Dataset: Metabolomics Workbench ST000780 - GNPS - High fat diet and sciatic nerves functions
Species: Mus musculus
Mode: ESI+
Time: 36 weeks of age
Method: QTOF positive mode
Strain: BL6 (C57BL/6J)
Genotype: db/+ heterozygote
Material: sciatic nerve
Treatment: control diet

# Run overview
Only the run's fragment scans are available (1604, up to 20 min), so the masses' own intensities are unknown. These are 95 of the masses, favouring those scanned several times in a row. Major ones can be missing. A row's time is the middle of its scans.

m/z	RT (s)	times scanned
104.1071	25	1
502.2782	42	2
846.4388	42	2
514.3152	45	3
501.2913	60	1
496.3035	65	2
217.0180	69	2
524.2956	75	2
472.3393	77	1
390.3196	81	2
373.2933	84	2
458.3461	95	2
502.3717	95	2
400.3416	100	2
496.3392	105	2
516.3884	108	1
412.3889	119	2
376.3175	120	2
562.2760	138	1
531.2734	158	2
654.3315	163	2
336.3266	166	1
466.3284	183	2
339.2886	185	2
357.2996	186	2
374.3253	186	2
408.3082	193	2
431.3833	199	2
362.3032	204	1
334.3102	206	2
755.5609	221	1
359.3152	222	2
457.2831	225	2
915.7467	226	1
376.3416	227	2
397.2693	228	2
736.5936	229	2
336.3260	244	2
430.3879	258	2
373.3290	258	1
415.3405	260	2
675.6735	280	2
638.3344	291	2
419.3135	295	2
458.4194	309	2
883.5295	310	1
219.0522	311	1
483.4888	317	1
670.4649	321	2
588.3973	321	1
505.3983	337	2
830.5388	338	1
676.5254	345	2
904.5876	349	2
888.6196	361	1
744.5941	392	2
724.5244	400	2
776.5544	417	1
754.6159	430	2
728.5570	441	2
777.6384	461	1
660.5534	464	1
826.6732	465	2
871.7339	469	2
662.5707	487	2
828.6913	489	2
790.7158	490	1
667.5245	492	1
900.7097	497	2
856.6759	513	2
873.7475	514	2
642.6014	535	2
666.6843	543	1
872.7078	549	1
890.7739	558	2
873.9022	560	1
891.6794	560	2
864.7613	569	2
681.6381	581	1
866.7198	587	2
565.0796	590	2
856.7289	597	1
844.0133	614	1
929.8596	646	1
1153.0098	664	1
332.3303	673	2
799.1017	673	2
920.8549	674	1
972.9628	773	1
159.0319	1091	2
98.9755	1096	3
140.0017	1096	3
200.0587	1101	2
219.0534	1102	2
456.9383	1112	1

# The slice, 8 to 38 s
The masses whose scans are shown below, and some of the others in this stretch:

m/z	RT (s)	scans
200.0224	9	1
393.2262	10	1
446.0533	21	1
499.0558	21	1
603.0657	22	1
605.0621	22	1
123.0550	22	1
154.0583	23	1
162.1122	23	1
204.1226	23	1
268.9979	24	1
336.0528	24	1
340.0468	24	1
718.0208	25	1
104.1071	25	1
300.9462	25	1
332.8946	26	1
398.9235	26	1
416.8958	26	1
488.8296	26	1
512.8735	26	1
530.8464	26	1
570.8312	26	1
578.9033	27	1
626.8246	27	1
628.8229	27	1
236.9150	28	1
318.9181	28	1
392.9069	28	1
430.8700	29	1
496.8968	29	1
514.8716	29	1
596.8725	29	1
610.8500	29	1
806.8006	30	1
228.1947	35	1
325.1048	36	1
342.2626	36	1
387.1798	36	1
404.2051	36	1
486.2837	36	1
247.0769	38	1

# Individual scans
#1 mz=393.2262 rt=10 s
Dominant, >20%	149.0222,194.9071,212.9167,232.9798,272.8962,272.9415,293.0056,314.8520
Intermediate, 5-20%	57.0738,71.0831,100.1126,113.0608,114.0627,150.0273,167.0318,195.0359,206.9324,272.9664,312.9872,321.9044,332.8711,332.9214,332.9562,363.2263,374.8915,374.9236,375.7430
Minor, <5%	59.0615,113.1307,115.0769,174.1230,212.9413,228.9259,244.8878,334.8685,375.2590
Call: Best ion formula, uncertain: C22H33O6+.

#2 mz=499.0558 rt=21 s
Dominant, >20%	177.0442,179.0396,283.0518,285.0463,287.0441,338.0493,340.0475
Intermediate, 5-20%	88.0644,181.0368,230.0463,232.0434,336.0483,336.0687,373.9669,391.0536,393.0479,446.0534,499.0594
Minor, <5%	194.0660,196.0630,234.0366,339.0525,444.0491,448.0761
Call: Likely inorganic or metal-containing ion. This scan alone may not settle the call.

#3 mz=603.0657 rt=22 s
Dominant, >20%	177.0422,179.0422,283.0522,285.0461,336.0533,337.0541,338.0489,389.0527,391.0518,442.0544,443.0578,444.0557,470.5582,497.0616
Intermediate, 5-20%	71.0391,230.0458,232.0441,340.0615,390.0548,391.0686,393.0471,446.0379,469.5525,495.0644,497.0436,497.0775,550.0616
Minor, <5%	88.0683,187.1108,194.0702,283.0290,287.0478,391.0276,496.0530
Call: Likely inorganic or metal-containing ion. This scan alone may not settle the call.

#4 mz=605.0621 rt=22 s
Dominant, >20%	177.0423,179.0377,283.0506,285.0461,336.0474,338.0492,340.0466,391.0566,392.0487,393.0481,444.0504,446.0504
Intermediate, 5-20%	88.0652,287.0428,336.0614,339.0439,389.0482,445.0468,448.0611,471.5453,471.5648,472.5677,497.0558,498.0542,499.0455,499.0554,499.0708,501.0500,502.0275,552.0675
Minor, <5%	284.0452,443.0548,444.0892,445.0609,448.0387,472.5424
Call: Likely inorganic or metal-containing ion. This scan alone may not settle the call.

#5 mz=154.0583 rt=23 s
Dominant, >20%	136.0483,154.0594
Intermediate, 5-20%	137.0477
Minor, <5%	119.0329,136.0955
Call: [M+Na]+ of C4H9N3O2, probably Creatine, CN(CC(=O)O)C(=N)N. This ion alone may not settle the call.
Peaks:
- 154.0594 = C4H9N3NaO2+ precursor
- 136.0483 = C4H7N3NaO+

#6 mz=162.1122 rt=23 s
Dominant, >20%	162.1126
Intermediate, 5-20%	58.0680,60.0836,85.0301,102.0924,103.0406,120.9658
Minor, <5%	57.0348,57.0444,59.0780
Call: Composition C7H16NO3+; not identified further. This scan alone may not settle the call.

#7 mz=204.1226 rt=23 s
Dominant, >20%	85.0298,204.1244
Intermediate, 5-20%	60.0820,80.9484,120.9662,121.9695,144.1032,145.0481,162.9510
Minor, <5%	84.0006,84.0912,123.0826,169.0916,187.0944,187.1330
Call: Composition C9H18NO4+; not identified further. This scan alone may not settle the call.

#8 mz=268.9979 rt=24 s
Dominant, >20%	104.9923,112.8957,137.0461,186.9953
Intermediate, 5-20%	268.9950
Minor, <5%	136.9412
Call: Probably not a sample metabolite as such: salt cluster ion, C6H9O6Na4+.

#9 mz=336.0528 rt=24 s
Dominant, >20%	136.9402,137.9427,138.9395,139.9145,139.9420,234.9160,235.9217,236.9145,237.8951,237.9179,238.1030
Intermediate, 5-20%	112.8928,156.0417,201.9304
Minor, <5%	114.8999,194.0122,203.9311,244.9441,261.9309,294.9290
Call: Likely inorganic or metal-containing ion.

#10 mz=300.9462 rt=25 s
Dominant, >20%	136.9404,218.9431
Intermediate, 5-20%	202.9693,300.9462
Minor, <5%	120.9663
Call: Likely inorganic or metal-containing ion.

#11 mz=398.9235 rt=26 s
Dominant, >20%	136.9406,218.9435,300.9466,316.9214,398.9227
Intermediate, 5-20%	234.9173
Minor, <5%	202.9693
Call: Likely inorganic or metal-containing ion.

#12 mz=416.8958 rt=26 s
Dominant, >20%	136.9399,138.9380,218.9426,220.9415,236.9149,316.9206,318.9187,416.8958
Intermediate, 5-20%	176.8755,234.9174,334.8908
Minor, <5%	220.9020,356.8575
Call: Likely inorganic or metal-containing ion.

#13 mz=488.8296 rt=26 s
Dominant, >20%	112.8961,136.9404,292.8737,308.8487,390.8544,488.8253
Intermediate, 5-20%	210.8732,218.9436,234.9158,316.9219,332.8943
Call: Likely inorganic or metal-containing ion.

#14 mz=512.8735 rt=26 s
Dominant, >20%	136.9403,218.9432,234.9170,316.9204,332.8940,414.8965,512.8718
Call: Likely inorganic or metal-containing ion.

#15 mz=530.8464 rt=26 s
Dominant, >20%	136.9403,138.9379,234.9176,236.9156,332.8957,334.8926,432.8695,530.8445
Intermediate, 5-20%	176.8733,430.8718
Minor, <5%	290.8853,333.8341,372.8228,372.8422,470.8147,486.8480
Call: Likely inorganic or metal-containing ion.

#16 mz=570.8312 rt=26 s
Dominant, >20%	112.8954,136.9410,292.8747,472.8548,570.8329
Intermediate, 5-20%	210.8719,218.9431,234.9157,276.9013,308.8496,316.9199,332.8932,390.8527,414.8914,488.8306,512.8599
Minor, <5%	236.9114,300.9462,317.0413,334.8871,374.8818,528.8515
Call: Likely inorganic or metal-containing ion.

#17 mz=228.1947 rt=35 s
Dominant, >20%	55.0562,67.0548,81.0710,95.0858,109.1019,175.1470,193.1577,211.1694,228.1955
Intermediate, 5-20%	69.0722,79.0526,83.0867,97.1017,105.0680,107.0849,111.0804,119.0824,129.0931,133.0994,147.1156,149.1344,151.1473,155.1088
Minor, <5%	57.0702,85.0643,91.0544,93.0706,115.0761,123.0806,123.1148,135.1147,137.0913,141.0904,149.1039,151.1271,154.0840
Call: Composition C13H26NO2+; not identified further. Class: Fatty Acyls.
Peaks:
- 228.1955 = C13H26NO2+ precursor
- 211.1694 = C13H23O2+
- 193.1577 = C13H21O+
- 175.1470 = C13H19+
- 151.1473 = C11H19+
- 141.0904 = C8H13O2+
- 115.0761 = C6H11O2+
- 111.0804 = C7H11O+
- 109.1019 = C8H13+
- 107.0849 = C8H11+
- 97.1017 = C7H13+
- 95.0858 = C7H11+
- 93.0706 = C7H9+
- 91.0544 = C7H7+
- 85.0643 = C5H9O+
- 83.0867 = C6H11+
- 81.0710 = C6H9+
- 67.0548 = C5H7+
- 57.0702 = C4H9+

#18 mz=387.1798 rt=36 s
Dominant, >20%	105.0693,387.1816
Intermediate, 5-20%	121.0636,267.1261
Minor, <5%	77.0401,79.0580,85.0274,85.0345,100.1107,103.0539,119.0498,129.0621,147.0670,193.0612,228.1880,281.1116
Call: Tentatively Cc1ccc(C2OC3COC(c4ccc(C)cc4)OC3C(C(O)CO)O2)cc1 (C22H26O6, [M+H]+). This scan alone may not settle the call.
Structure candidates for C22H26O6 [M+H]+, most likely first:
- Cc1ccc(C2OC3COC(c4ccc(C)cc4)OC3C(C(O)CO)O2)cc1 0.58
- Cc1ccccc1C1OC2COC(c3ccccc3C)OC2C(C(O)CO)O1 0.03
- something else 0.39
Peaks:
- 387.1816 = C22H27O6+ precursor
- 121.0636 = C8H9O+
- 105.0693 = C8H9+
- 103.0539 = C8H7+

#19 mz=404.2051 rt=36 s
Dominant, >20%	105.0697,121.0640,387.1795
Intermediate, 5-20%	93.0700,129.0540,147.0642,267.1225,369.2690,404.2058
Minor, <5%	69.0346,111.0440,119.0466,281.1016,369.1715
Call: Comes out with scan 18, and the two masses fit one molecule, C22H26O6, as [M+H]+ there and [M+NH4]+ here. That would make the ion C22H30NO6+.
Structure candidates for C22H26O6 [M+NH4]+, most likely first:
- Cc1ccc(C2OC3COC(c4ccc(C)cc4)OC3C(C(O)CO)O2)cc1 0.47
- Cc1cccc(C2OC3COC(c4cccc(C)c4)OC3C(C(O)CO)O2)c1 0.06
- Cc1ccccc1C1OC2COC(c3ccccc3C)OC2C(C(O)CO)O1 0.05
- Cc1ccc(C2OCC(C3OC(c4ccc(C)cc4)OC3C(O)CO)O2)cc1 0.04
- something else 0.38
Peaks:
- 404.2058 = C22H30NO6+ precursor
- 387.1795 = C22H27O6+
- 369.1715 = C22H25O5+
- 267.1225 = C14H19O5+
- 147.0642 = C6H11O4+
- 129.0540 = C6H9O3+
- 121.0640 = C8H9O+
- 105.0697 = C8H9+
- 93.0700 = C7H9+

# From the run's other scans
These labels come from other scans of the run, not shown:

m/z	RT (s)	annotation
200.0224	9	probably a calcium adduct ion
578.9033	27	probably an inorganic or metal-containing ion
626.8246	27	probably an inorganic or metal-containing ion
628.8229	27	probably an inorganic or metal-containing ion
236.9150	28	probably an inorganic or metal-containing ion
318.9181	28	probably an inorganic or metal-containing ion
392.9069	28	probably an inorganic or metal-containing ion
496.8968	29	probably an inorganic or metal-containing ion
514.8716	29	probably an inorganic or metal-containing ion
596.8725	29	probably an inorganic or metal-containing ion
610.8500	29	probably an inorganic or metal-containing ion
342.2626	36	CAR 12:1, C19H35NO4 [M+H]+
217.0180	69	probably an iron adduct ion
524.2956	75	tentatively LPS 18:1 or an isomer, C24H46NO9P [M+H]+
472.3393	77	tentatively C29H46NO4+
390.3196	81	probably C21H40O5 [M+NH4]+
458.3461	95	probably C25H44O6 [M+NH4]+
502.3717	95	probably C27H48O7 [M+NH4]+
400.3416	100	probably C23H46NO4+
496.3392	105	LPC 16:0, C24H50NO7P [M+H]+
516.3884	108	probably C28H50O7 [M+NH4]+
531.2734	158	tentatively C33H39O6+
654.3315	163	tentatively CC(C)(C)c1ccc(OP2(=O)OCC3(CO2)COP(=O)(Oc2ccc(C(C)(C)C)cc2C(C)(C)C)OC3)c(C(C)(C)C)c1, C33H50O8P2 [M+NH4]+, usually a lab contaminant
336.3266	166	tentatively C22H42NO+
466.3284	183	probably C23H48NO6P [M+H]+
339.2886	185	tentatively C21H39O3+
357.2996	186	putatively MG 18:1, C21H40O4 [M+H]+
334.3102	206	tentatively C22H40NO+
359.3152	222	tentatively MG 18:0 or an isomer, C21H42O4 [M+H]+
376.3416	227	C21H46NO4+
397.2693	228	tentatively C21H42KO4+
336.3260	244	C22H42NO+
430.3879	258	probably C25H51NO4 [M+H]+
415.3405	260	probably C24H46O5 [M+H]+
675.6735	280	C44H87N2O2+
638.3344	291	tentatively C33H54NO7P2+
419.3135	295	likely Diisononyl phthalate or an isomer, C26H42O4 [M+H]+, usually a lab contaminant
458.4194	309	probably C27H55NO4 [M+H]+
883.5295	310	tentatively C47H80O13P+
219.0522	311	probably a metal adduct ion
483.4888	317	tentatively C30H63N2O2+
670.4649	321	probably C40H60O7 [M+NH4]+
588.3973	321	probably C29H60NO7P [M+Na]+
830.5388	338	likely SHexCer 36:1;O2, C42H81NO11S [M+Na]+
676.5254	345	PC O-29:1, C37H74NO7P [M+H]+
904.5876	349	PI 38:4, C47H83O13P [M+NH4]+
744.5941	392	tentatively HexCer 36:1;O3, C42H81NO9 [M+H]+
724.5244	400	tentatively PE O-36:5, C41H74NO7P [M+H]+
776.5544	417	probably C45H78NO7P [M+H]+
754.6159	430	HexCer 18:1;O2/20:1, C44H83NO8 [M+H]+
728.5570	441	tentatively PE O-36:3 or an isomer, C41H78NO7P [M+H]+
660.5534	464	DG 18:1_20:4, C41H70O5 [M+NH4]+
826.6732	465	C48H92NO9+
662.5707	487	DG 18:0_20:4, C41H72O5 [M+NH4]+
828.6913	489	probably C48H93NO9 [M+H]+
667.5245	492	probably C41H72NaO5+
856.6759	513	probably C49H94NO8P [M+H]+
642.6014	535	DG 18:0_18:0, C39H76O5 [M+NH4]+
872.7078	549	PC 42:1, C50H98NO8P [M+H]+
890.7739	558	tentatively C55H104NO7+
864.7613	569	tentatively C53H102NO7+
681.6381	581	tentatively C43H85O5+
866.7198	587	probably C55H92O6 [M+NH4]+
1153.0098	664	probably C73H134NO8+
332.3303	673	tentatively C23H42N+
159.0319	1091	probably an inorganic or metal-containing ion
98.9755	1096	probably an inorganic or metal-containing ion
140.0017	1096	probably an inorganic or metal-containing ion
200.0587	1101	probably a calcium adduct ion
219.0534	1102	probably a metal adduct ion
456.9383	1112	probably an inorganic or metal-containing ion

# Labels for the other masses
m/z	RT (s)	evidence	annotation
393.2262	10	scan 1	tentatively C22H33O6+
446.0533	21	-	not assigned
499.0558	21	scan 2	probably an inorganic or metal-containing ion
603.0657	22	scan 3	probably an inorganic or metal-containing ion
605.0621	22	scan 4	probably an inorganic or metal-containing ion
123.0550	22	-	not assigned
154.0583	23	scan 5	likely Creatine, C4H9N3O2 [M+Na]+
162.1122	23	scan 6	probably C7H16NO3+
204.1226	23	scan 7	probably C9H18NO4+
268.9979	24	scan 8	probably a salt cluster ion
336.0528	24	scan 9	probably an inorganic or metal-containing ion
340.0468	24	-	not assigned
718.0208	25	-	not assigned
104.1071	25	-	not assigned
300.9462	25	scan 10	probably an inorganic or metal-containing ion
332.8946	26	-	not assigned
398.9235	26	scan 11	probably an inorganic or metal-containing ion
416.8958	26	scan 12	probably an inorganic or metal-containing ion
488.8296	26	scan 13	probably an inorganic or metal-containing ion
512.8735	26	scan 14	probably an inorganic or metal-containing ion
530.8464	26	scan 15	probably an inorganic or metal-containing ion
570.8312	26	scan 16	probably an inorganic or metal-containing ion
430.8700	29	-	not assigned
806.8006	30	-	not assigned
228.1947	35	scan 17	C13H26NO2+
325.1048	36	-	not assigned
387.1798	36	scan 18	tentatively Cc1ccc(C2OC3COC(c4ccc(C)cc4)OC3C(C(O)CO)O2)cc1, C22H26O6 [M+H]+
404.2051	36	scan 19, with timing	probably [M+NH4]+ of the molecule that gives 387.1798 (C22H26O6)
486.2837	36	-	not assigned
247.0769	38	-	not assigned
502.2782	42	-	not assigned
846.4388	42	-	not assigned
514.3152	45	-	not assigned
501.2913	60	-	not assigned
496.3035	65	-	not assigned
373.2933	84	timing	probably [M+H]+ of the molecule that gives 390.3196 (C21H40O5)
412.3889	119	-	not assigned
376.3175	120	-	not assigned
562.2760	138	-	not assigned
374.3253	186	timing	probably [M+NH4]+ of the molecule that gives 357.2996 (putatively MG 18:1)
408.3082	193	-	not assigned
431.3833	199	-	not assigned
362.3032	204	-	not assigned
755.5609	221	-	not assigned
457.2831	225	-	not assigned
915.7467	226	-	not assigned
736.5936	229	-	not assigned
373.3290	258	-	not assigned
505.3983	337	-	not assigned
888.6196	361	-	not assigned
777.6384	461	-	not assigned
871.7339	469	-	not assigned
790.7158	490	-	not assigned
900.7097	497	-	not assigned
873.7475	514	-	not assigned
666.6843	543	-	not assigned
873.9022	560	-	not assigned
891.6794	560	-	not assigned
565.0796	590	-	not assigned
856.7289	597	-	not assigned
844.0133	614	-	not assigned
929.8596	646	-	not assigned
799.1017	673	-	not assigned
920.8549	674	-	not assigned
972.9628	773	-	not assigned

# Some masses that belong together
- At 36 s, 2 masses probably come from one molecule, tentatively Cc1ccc(C2OC3COC(c4ccc(C)cc4)OC3C(C(O)CO)O2)cc1 (C22H26O6): 387.1798 [M+H]+ and 404.2051 [M+NH4]+.
- At 81 s, 2 masses probably come from one molecule, C21H40O5: 390.3196 [M+NH4]+ and 373.2933 [M+H]+.
- At 186 s, 2 masses probably come from one molecule, putatively MG 18:1 (C21H40O4): 357.2996 [M+H]+ and 374.3253 [M+NH4]+.